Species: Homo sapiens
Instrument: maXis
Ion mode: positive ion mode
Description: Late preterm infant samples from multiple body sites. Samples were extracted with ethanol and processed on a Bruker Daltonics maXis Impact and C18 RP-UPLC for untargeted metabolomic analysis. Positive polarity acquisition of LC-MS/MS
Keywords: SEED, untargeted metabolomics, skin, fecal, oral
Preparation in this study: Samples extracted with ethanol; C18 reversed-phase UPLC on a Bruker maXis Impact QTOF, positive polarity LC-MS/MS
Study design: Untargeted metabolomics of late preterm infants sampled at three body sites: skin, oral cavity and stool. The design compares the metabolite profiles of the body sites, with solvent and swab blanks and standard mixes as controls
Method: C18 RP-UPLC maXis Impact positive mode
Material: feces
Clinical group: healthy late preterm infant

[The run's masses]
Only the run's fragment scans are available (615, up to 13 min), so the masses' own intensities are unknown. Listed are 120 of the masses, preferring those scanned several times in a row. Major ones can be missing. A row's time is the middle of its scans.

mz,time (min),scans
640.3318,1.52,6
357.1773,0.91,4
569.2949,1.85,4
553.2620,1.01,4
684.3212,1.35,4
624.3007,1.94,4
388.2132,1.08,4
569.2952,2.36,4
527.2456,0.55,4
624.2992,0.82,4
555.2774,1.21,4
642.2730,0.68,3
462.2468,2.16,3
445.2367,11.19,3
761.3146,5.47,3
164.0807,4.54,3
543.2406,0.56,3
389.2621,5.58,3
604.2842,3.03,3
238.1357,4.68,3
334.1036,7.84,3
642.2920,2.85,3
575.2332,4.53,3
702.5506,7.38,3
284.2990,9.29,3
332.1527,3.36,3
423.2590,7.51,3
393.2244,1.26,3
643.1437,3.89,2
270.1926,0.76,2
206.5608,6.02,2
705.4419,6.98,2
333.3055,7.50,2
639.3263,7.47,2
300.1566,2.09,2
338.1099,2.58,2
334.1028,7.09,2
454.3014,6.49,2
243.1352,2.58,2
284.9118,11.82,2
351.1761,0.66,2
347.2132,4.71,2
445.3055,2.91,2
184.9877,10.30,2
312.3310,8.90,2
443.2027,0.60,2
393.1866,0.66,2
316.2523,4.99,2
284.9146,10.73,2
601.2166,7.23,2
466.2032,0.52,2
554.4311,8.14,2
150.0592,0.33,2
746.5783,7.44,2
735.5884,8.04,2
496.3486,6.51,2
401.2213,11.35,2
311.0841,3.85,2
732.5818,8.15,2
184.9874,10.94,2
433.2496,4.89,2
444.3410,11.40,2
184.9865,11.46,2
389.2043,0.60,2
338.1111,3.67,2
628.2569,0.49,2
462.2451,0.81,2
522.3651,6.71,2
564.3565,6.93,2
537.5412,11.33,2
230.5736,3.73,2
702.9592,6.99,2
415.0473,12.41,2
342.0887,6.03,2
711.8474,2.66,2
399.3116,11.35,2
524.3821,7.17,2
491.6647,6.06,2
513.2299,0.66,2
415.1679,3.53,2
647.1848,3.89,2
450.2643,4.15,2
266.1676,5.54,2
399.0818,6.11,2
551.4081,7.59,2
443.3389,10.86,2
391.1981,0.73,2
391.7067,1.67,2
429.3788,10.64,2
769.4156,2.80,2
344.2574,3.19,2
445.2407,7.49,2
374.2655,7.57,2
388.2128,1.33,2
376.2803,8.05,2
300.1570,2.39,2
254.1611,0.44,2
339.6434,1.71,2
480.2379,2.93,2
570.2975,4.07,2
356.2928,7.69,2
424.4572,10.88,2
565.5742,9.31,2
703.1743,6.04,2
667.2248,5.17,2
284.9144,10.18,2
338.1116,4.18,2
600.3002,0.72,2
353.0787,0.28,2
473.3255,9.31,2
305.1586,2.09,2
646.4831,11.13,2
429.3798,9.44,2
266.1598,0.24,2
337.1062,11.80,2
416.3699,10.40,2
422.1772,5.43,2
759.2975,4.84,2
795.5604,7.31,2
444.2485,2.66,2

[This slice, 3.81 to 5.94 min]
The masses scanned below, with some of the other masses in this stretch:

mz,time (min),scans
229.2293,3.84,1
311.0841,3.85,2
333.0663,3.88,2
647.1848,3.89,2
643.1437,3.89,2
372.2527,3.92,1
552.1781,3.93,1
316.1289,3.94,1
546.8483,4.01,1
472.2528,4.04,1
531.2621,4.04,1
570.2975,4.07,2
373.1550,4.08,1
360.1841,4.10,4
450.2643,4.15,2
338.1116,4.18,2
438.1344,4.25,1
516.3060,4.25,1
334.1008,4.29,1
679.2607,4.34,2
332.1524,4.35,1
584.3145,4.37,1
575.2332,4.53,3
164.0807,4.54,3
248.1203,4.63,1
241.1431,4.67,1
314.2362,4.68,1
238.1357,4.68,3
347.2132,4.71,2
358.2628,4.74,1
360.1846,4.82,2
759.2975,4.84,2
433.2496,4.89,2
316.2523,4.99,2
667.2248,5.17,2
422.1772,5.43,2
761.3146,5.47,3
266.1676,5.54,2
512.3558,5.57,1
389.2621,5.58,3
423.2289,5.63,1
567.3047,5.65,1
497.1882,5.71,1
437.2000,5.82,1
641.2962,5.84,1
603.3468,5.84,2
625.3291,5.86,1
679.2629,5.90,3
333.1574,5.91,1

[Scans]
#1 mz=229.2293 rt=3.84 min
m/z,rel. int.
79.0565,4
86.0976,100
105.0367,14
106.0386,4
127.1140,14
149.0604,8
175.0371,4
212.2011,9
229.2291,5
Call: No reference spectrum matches. Tentative formulas, best first: C13H29N2O+ 0.51. If right, neutral C13H28N2O, [M+H]+. Under C13H29N2O+: assigned ions: 212.2011 C13H26NO+, 86.0976 C5H12N+.

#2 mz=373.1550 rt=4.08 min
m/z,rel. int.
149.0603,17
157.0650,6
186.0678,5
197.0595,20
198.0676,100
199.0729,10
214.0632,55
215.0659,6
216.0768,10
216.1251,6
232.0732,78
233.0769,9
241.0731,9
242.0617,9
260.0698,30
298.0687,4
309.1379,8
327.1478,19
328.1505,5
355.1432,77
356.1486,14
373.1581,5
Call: Likely formula C18H20N4O5 ([M+H]+, ion C18H21N4O5+). Estimated probability 0.96.
Peak assignments:
  m/z 149.0603 C9H9O2+
  m/z 157.0650 C11H9O+
  m/z 197.0595 C13H9O2+
  m/z 198.0676 C11H8N3O+
  m/z 216.0768 C11H10N3O2+
  m/z 232.0732 C11H10N3O3+
  m/z 241.0731 C12H9N4O2+
  m/z 298.0687 C16H12NO5+
  m/z 309.1379 C17H17N4O2+
  m/z 327.1478 C17H19N4O3+
  m/z 355.1432 C18H19N4O4+

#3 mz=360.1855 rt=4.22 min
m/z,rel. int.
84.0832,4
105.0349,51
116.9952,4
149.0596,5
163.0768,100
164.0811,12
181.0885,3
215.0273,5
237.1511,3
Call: [M+NH4]+ of C20H22O5; best candidate, uncertain: Di(propylene glycol) dibenzoate, CC(COCC(C)OC(=O)c1ccccc1)OC(=O)c1ccccc1. Estimated probability 0.62.
Candidates for C20H22O5 [M+NH4]+, with the chance of each:
  62% Di(propylene glycol) dibenzoate, CC(COCC(C)OC(=O)c1ccccc1)OC(=O)c1ccccc1
  14% 2-(2-benzoyloxypropoxy)propyl benzoate, CC(COC(=O)c1ccccc1)OCC(C)OC(=O)c1ccccc1
  6% 2-(1-benzoyloxypropan-2-yloxy)propyl benzoate, CC(COC(=O)c1ccccc1)OC(C)COC(=O)c1ccccc1
  4% 3-(3-benzoyloxypropoxy)propyl benzoate, O=C(OCCCOCCCOC(=O)c1ccccc1)c1ccccc1
  14% other
Peak assignments:
  m/z 105.0349 C7H5O+
  m/z 149.0596 C9H9O2+
  m/z 163.0768 C10H11O2+

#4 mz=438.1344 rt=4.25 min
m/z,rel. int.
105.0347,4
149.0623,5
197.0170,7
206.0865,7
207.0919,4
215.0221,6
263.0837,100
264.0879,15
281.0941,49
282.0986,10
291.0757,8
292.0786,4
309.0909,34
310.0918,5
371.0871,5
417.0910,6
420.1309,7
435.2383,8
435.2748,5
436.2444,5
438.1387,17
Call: Likely formula C22H19N3O7 ([M+H]+, ion C22H20N3O7+). Estimated probability 0.92. Likely class: Carboxylic acids and derivatives.
Candidates for C22H19N3O7 [M+H]+, with the chance of each:
  21% O=C(O)CCC(NC(=O)c1cc2c([nH]c3ccccc32)c(-c2ccc(CO)o2)n1)C(=O)O (in silico)
  79% other
Peak assignments:
  m/z 105.0347 C7H5O+
  m/z 207.0919 C14H11N2+
  m/z 291.0757 C17H11N2O3+
  m/z 371.0871 C18H15N2O7+

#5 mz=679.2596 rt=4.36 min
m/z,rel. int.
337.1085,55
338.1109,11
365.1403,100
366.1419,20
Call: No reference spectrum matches. Tentative formulas, best first: C33H43O15+ 0.50; C31H44NaO15+ 0.10. If right, neutral C33H42O15, [M+H]+. Under C33H43O15+: fragment formulas: 365.1403 C22H21O5+, 337.1085 C20H17O5+.

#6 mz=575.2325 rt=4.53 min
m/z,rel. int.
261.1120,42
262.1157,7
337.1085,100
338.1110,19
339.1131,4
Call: Ion formula probably C31H36NaO9+. Estimated probability 0.60.

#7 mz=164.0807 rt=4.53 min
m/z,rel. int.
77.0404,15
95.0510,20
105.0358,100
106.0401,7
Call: Ion formula C10H11O2+; adduct and structure open. What was isolated is the M+1 isotope of that ion.

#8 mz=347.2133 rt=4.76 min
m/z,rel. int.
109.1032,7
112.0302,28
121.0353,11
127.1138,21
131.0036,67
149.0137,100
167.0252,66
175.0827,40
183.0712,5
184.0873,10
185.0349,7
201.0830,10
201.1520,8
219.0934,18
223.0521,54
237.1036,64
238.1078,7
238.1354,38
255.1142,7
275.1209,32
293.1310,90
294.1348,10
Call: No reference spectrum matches. Formula: undetermined. Small ions: 127.1138 C8H15O+, 109.1032 C8H13+.

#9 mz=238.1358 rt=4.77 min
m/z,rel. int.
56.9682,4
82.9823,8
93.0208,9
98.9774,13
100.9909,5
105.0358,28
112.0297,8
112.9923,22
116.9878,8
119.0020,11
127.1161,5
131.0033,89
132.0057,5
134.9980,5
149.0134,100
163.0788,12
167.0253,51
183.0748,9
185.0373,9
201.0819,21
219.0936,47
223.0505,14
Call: Likely calcium adduct ion: CaC8H24NO4+. Estimated probability 0.54.

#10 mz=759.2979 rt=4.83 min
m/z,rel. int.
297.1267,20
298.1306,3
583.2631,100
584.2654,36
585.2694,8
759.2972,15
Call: Ion formula probably C39H43N4O12+. A better scan would help confirm this.

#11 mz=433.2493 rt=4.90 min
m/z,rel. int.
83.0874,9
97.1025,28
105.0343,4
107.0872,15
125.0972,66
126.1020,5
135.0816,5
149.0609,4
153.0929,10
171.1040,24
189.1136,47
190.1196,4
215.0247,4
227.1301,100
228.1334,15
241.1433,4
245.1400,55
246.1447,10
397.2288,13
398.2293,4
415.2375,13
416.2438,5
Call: Ion formula probably C21H37O9+.
Peak assignments:
  m/z 83.0874 C6H11+
  m/z 97.1025 C7H13+
  m/z 105.0343 C7H5O+
  m/z 107.0872 C8H11+
  m/z 125.0972 C8H13O+
  m/z 135.0816 C9H11O+
  m/z 149.0609 C9H9O2+
  m/z 153.0929 C9H13O2+
  m/z 189.1136 C9H17O4+
  m/z 227.1301 C12H19O4+
  m/z 241.1433 C13H21O4+
  m/z 245.1400 C12H21O5+
  m/z 415.2375 C21H35O8+

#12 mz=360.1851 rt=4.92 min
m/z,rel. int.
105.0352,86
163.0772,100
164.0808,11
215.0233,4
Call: [M+NH4]+ of C20H22O5; best candidate, uncertain: Di(propylene glycol) dibenzoate, CC(COCC(C)OC(=O)c1ccccc1)OC(=O)c1ccccc1. Estimated probability 0.63.
Candidates for C20H22O5 [M+NH4]+, with the chance of each:
  63% Di(propylene glycol) dibenzoate, CC(COCC(C)OC(=O)c1ccccc1)OC(=O)c1ccccc1
  14% 2-(2-benzoyloxypropoxy)propyl benzoate, CC(COC(=O)c1ccccc1)OCC(C)OC(=O)c1ccccc1
  6% 2-(1-benzoyloxypropan-2-yloxy)propyl benzoate, CC(COC(=O)c1ccccc1)OC(C)COC(=O)c1ccccc1
  4% 3-(3-benzoyloxypropoxy)propyl benzoate, O=C(OCCCOCCCOC(=O)c1ccccc1)c1ccccc1
  13% other
Peak assignments:
  m/z 105.0352 C7H5O+
  m/z 163.0772 C10H11O2+

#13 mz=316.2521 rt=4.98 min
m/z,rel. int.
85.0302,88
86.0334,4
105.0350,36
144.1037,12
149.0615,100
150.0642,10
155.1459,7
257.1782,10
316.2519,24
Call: Ion formula C17H34NO4+; adduct and structure open. Estimated probability 1.00.
Peak assignments:
  m/z 85.0302 C4H5O2+
  m/z 105.0350 C7H5O+
  m/z 144.1037 C7H14NO2+
  m/z 149.0615 C9H9O2+
  m/z 257.1782 C14H25O4+
  m/z 316.2519 C17H34NO4+ (precursor)

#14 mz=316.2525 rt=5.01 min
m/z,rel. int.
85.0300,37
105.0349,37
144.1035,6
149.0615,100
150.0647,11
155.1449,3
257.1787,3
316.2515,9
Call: Ion formula probably C17H34NO4+. Estimated probability 0.69.
Peak assignments:
  m/z 85.0300 C4H5O2+
  m/z 105.0349 C7H5O+
  m/z 144.1035 C7H14NO2+
  m/z 149.0615 C9H9O2+
  m/z 316.2515 C17H34NO4+ (precursor)

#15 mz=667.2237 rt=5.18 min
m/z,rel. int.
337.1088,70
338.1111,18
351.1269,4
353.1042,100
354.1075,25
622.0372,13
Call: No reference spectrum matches. Tentative formulas, best first: C31H39O16+ 0.43.

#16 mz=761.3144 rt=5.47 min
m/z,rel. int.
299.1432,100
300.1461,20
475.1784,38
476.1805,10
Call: Ion formula probably C39H45N4O12+. Estimated probability 0.69.

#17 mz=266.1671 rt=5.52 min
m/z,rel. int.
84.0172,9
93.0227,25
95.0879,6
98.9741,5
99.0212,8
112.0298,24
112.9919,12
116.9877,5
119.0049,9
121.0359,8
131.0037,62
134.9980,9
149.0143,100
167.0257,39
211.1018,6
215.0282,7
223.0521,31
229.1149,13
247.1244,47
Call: Likely calcium adduct ion: CaC10H28NO4+. Estimated probability 0.52.

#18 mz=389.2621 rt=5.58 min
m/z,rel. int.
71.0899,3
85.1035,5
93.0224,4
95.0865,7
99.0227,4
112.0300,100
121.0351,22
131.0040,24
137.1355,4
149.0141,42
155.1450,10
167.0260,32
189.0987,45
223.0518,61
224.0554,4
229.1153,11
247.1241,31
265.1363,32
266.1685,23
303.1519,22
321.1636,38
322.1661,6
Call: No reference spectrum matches. Formula: undetermined. Small ions: 155.1450 C10H19O+, 95.0865 C7H11+.

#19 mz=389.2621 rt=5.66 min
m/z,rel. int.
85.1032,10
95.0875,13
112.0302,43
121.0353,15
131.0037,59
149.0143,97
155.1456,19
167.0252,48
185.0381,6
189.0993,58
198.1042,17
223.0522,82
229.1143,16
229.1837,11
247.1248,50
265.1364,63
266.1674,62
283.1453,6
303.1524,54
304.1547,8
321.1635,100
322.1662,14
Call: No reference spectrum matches. Formula: undetermined. Small ions: 95.0875 C7H11+, 85.1032 C6H13+.

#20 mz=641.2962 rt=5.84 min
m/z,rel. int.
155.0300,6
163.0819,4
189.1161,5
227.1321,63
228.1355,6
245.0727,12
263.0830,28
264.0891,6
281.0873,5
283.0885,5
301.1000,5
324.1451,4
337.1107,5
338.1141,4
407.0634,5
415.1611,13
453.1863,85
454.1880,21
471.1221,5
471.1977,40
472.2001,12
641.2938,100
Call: Ion formula probably C30H50KO12+.
Peak assignments:
  m/z 245.0727 C16H14K+
  m/z 281.0873 C10H17O9+
  m/z 283.0885 C19H16K+
  m/z 407.0634 C13H20KO12+
  m/z 415.1611 C19H27O10+
  m/z 453.1863 C21H34KO8+
  m/z 471.1221 C19H28KO11+
  m/z 471.1977 C21H36KO9+
  m/z 641.2938 C30H50KO12+ (precursor)

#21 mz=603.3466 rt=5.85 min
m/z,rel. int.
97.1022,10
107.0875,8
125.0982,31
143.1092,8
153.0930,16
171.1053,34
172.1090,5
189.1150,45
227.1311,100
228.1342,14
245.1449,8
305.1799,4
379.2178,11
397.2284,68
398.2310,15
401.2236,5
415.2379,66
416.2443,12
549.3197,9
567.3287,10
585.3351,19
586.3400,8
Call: Ion formula probably C30H51O12+.

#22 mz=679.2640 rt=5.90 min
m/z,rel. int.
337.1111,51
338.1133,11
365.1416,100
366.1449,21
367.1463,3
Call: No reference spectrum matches. Tentative formulas, best first: C33H43O15+ 0.23.

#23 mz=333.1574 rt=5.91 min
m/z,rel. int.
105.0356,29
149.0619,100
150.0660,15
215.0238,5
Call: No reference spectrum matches. Tentative formulas, best first: C14H26N2O5P+ 0.26.

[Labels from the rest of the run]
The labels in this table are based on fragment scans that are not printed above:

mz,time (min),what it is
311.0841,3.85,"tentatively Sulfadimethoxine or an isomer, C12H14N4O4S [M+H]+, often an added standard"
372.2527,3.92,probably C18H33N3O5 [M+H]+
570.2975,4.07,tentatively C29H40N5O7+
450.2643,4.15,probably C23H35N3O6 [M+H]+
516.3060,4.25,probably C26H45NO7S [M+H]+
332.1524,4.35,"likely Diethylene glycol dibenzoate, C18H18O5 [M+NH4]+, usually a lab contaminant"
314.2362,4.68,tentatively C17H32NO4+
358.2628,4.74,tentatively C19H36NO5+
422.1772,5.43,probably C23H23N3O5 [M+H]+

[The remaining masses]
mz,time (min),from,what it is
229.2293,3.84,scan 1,unassigned
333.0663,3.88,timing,"probably [M+Na]+ of the molecule that gives 311.0841 (tentatively Sulfadimethoxine or an isomer), often an added standard"
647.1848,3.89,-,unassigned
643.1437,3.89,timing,"probably [2M+Na]+ of the molecule that gives 311.0841 (tentatively Sulfadimethoxine or an isomer), often an added standard"
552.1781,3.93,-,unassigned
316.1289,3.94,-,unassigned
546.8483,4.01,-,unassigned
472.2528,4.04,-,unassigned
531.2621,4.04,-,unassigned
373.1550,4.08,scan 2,probably C18H20N4O5 [M+H]+
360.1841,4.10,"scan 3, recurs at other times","tentatively Di(propylene glycol) dibenzoate, C20H22O5 [M+NH4]+, usually a lab contaminant (perhaps background, or a peak's tail)"
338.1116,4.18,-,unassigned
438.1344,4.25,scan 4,probably C22H19N3O7 [M+H]+
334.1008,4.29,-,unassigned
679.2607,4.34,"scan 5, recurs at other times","unassigned (perhaps background, or a peak's tail)"
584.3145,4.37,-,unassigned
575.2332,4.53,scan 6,tentatively C31H36NaO9+
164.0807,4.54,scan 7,perhaps an isotope peak of C10H11O2+
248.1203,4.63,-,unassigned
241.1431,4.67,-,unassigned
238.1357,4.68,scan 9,probably a calcium adduct ion
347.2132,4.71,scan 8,unassigned
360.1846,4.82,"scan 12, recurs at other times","tentatively Di(propylene glycol) dibenzoate, C20H22O5 [M+NH4]+, usually a lab contaminant (perhaps background, or a peak's tail)"
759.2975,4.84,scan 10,tentatively C39H43N4O12+
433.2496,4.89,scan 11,tentatively C21H37O9+
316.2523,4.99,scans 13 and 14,C17H34NO4+
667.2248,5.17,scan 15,unassigned
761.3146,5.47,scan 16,tentatively C39H45N4O12+
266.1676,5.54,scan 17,probably a calcium adduct ion
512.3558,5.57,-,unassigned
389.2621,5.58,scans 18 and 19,unassigned
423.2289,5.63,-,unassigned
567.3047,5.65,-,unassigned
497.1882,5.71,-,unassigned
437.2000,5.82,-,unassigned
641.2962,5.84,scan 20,tentatively C30H50KO12+
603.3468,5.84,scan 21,tentatively C30H51O12+
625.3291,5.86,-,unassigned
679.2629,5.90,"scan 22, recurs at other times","unassigned (perhaps background, or a peak's tail)"
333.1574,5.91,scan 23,unassigned

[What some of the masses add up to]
- At 3.85 min, 3 masses probably come from one molecule, tentatively Sulfadimethoxine or an isomer (C12H14N4O4S), often an added standard: 311.0841 [M+H]+, 333.0663 [M+Na]+ and 643.1437 [2M+Na]+.